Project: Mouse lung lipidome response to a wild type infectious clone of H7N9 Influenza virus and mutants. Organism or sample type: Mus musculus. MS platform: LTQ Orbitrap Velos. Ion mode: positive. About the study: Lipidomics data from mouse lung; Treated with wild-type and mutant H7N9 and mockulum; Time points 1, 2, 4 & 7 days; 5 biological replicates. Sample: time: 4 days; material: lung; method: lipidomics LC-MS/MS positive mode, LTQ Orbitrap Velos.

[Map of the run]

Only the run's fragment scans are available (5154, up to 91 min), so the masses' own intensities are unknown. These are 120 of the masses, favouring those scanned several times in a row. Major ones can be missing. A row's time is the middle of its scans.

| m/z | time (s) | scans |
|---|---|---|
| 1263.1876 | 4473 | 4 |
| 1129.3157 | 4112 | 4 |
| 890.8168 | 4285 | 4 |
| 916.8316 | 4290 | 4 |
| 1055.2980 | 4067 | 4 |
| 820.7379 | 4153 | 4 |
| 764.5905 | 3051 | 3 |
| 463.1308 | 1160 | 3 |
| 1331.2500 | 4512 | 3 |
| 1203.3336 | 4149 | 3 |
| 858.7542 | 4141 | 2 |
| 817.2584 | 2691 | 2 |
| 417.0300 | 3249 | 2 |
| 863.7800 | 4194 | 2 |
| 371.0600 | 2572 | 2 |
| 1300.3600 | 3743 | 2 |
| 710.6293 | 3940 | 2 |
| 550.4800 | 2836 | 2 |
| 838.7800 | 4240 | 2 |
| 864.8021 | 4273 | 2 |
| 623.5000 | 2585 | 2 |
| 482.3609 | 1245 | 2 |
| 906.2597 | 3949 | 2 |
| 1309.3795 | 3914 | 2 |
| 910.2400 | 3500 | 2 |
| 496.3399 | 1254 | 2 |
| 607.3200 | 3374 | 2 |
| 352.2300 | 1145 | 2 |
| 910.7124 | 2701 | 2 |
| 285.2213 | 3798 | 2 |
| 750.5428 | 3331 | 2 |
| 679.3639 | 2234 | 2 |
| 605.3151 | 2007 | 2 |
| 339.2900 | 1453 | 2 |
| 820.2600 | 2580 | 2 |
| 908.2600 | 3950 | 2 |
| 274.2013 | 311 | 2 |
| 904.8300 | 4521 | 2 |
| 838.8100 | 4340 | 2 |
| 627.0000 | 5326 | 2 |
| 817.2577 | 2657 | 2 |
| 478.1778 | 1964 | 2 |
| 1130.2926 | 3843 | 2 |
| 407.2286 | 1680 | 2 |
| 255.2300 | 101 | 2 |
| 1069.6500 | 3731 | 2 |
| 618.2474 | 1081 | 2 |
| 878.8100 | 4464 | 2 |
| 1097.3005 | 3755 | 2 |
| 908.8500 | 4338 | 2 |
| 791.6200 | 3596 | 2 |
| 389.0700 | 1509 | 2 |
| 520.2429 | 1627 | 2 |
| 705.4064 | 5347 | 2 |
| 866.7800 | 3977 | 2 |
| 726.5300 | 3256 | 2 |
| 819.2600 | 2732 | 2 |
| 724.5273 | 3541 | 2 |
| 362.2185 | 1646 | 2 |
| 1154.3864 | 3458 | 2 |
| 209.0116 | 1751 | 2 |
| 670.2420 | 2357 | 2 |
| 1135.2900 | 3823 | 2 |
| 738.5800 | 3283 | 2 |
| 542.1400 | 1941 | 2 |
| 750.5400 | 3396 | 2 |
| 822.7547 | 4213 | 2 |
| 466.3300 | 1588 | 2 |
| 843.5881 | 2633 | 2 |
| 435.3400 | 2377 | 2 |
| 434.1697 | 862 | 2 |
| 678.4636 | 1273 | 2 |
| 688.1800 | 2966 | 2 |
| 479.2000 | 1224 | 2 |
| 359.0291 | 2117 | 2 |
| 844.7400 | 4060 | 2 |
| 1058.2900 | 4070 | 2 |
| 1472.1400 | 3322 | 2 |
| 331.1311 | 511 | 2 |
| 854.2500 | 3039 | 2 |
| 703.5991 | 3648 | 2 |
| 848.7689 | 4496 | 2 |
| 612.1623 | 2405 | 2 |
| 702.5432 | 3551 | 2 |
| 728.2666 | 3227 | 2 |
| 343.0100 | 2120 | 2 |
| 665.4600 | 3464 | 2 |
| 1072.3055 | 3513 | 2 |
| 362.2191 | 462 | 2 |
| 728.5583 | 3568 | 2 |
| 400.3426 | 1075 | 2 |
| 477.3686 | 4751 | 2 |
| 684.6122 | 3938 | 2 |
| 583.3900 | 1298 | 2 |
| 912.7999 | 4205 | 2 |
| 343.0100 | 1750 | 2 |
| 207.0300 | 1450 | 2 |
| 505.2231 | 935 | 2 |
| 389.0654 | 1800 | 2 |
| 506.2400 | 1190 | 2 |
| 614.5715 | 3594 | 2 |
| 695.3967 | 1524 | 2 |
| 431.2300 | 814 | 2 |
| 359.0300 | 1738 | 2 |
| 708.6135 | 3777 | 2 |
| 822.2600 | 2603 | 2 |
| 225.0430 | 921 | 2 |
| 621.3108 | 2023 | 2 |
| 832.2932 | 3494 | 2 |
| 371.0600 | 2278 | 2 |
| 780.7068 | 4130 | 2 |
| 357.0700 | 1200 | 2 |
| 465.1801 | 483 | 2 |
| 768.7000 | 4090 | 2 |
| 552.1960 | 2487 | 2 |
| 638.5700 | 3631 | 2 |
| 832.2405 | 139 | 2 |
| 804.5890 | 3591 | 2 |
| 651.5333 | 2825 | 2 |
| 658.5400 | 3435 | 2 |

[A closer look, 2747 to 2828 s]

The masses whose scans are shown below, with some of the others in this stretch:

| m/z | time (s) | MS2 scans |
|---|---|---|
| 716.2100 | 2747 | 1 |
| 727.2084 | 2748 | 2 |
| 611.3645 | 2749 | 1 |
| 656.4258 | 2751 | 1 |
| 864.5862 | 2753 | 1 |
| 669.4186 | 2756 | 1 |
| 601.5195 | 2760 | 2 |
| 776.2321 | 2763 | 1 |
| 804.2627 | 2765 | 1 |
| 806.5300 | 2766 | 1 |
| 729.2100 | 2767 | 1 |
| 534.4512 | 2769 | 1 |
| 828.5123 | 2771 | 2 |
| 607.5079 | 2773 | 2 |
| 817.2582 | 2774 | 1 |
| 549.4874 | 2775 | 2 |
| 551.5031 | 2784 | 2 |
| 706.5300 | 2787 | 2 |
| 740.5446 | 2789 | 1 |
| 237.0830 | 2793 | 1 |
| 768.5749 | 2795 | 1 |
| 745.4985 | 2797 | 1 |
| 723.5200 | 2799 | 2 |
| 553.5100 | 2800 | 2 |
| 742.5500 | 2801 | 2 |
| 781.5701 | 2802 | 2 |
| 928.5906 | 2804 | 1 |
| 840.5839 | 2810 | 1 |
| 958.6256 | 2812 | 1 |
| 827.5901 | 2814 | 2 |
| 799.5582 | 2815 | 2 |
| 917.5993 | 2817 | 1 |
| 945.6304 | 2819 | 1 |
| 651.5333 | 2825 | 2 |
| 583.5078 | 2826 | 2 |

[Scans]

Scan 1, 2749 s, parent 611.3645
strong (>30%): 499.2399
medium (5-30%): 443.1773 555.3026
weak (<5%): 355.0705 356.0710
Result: Tentative composition C40H52O3P+. Likely class: Benzene and substituted derivatives.
Chance of each structure for C40H51O3P [M+H]+: CC(C)(C)c1ccc(OP(Oc2ccc(-c3ccccc3)cc2)Oc2ccc(C(C)(C)C)cc2C(C)(C)C)c(C(C)(C)C)c1 (in silico), p=0.10; other, p=0.90
Peaks: m/z 555.3026 C36H44O3P+ (loss of C4H8); m/z 499.2399 C32H36O3P+; m/z 443.1773 C28H28O3P+

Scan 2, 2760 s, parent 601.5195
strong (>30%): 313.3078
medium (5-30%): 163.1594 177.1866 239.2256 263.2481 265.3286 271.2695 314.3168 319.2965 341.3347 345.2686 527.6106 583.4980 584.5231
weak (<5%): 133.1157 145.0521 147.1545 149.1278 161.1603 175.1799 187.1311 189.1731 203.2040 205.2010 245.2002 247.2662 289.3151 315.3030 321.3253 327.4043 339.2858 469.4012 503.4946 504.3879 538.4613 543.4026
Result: Tentative composition C39H69O4+. This scan alone may not settle the call.

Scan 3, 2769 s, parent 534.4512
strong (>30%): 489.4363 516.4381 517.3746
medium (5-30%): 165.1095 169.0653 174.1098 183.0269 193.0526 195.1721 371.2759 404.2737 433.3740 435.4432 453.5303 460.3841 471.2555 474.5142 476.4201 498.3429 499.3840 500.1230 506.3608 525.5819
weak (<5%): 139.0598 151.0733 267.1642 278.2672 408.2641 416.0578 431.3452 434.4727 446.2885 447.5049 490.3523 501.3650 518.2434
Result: Tentative composition C33H60NO4+. This scan alone may not settle the call.

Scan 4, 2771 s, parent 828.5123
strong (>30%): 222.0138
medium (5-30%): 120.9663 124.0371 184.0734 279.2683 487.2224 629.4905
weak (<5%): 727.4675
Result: Tentative composition C45H76NNaO9P+.
Peaks: m/z 279.2683 C19H35O+; m/z 222.0138 C4H10NNaO6P+; m/z 124.0371 C4H7NNaO2+

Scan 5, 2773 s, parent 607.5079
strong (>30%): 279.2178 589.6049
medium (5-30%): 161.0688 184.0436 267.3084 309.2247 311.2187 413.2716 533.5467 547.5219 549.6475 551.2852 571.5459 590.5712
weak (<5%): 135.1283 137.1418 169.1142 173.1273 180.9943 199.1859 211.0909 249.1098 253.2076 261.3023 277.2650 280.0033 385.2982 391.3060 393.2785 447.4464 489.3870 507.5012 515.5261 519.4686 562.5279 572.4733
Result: Tentative composition C41H67O3+. Some main peaks are unassigned, so the spectrum may be mixed.

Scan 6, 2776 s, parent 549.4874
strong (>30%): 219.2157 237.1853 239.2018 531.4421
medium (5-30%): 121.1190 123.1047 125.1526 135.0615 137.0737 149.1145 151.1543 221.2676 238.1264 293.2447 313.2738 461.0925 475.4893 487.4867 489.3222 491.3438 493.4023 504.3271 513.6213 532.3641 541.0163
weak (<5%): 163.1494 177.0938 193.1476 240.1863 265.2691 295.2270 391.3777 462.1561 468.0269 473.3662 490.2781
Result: Tentative composition C35H65O4+.

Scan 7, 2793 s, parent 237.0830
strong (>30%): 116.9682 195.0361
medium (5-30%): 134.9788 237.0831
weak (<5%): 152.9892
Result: Reads as inorganic or metal-containing ion.

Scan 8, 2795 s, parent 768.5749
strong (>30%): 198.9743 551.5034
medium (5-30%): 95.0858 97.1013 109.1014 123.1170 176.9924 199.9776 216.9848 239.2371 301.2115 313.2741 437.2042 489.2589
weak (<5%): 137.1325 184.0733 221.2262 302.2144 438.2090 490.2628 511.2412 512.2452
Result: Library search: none. No formula scored well. Small ions: 123.1170 C9H15+, 109.1014 C8H13+, 97.1013 C7H13+, 95.0858 C7H11+.

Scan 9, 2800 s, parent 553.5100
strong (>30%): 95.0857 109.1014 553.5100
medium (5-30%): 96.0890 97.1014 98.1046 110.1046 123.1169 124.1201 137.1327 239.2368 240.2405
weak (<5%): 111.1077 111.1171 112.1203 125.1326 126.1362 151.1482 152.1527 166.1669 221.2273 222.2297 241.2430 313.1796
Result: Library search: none. No formula scored well. Small ions: 151.1482 C11H19+, 137.1327 C10H17+, 125.1326 C9H17+, 123.1169 C9H15+, 111.1171 C8H15+, 109.1014 C8H13+, 97.1014 C7H13+, 95.0857 C7H11+.

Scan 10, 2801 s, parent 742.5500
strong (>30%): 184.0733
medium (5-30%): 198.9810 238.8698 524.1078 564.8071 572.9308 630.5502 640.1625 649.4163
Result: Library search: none. Ranked ion formulas (unconfirmed): C38H82NO8P2+ 0.18.

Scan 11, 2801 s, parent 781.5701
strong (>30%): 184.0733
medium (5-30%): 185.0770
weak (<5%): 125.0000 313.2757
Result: Probably PS 34:0, C40H78NO10P, as [M+NH4]+. This scan alone may not settle the call.
Peaks: m/z 184.0733 C5H15NO4P+

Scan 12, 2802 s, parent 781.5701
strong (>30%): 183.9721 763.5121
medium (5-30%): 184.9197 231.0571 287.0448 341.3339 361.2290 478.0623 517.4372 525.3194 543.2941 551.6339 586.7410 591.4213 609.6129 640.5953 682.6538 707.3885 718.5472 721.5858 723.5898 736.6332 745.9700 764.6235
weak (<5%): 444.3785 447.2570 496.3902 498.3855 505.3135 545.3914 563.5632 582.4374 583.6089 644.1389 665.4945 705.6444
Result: Tentative composition C40H82N2O10P+.

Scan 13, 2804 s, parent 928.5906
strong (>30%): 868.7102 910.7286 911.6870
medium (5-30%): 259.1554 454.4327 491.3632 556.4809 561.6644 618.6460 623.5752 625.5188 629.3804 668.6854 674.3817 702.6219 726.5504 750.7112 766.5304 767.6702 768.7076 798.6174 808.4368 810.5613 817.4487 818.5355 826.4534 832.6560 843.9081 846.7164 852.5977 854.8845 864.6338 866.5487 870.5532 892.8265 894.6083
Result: Tentative composition C49H87NO13P+. Another ion of the same compound would help confirm this. Some main peaks are unassigned, so the spectrum may be mixed.

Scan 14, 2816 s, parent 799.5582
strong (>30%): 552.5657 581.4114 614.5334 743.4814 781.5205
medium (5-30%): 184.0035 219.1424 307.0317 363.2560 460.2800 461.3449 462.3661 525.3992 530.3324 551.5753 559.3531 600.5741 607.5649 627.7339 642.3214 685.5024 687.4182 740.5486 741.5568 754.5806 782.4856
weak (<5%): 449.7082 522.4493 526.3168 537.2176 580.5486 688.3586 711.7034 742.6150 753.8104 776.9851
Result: Tentative composition C43H80N2O9P+. Another ion of the same compound would help confirm this.
Peaks: m/z 741.5568 C41H78N2O7P+ (loss of C2H2O2); m/z 740.5486 C41H77N2O7P+•; m/z 614.5334 C36H72NO6+; m/z 607.5649 C39H75O4+; m/z 600.5741 C40H74NO2+; m/z 581.4114 C32H58N2O5P+; m/z 580.5486 C40H70NO+; m/z 559.3531 C28H52N2O7P+; m/z 551.5753 C37H75O2+; m/z 526.3168 C24H49NO9P+

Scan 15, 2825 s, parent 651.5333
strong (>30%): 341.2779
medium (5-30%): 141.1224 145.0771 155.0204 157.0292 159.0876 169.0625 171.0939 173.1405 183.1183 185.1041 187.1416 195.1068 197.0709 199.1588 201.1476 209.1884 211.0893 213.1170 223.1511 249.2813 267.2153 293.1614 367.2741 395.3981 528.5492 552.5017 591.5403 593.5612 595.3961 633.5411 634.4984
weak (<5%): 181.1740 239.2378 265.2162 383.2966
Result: The ion is C43H71O4+. This scan alone may not settle the call. Some main peaks are unassigned, so the spectrum may be mixed.

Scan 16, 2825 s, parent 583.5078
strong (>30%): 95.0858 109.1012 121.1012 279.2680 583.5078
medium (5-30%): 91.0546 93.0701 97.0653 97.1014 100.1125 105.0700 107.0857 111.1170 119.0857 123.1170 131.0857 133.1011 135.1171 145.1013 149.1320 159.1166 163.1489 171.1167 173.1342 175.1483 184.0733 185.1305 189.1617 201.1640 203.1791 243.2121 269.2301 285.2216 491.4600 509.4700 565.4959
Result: Tentative composition C39H67O3+.
Peaks: m/z 583.5078 C39H67O3+ precursor; m/z 565.4959 C39H65O2+ (loss of H2O); m/z 509.4700 C36H61O+ (loss of C3H6O2); m/z 491.4600 C36H59+ (loss of C3H8O3); m/z 285.2216 C20H29O+; m/z 279.2680 C19H35O+; m/z 243.2121 C18H27+; m/z 203.1791 C15H23+; m/z 201.1640 C15H21+; m/z 175.1483 C13H19+; m/z 171.1167 C13H15+; m/z 163.1489 C12H19+; m/z 159.1166 C12H15+; m/z 149.1320 C11H17+; m/z 145.1013 C11H13+; m/z 135.1171 C10H15+; m/z 133.1011 C10H13+; m/z 131.0857 C10H11+; m/z 123.1170 C9H15+; m/z 121.1012 C9H13+; m/z 119.0857 C9H11+; m/z 111.1170 C8H15+; m/z 109.1012 C8H13+; m/z 107.0857 C8H11+; m/z 105.0700 C8H9+; m/z 97.1014 C7H13+; m/z 97.0653 C6H9O+; m/z 95.0858 C7H11+; m/z 93.0701 C7H9+; m/z 91.0546 C7H7+

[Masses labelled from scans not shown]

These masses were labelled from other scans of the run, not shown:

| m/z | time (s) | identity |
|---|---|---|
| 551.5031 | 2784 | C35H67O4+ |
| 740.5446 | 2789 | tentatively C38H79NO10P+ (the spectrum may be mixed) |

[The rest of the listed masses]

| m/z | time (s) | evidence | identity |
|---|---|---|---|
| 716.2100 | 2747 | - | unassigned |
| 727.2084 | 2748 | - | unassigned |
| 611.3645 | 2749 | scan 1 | tentatively C40H52O3P+ |
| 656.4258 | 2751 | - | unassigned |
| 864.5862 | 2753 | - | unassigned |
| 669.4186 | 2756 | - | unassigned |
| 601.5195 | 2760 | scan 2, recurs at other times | tentatively C39H69O4+ (perhaps background, or a peak's tail) |
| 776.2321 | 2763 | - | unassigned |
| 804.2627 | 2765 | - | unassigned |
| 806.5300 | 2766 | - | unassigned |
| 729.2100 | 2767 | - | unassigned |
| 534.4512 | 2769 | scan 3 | tentatively C33H60NO4+ |
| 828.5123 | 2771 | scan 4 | tentatively C45H76NNaO9P+ |
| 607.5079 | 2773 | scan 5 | tentatively C41H67O3+ (the spectrum may be mixed) |
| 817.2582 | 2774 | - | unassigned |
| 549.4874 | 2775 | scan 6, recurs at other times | tentatively C35H65O4+ (perhaps background, or a peak's tail) |
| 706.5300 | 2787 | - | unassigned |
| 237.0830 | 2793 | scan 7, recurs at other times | probably an inorganic or metal-containing ion (perhaps background, or a peak's tail) |
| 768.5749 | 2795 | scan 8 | unassigned |
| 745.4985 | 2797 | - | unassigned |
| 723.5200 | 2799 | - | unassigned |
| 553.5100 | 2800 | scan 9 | unassigned |
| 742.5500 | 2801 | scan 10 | unassigned |
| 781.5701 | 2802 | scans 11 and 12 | likely PS 34:0, C40H78NO10P [M+NH4]+ |
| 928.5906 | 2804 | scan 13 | tentatively C49H87NO13P+ (the spectrum may be mixed) |
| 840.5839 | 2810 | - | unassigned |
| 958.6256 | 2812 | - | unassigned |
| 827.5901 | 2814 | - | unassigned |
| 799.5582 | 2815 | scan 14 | tentatively C43H80N2O9P+ |
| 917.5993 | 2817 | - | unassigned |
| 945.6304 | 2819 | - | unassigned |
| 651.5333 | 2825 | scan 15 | probably C43H71O4+ (the spectrum may be mixed) |
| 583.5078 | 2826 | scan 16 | tentatively C39H67O3+ |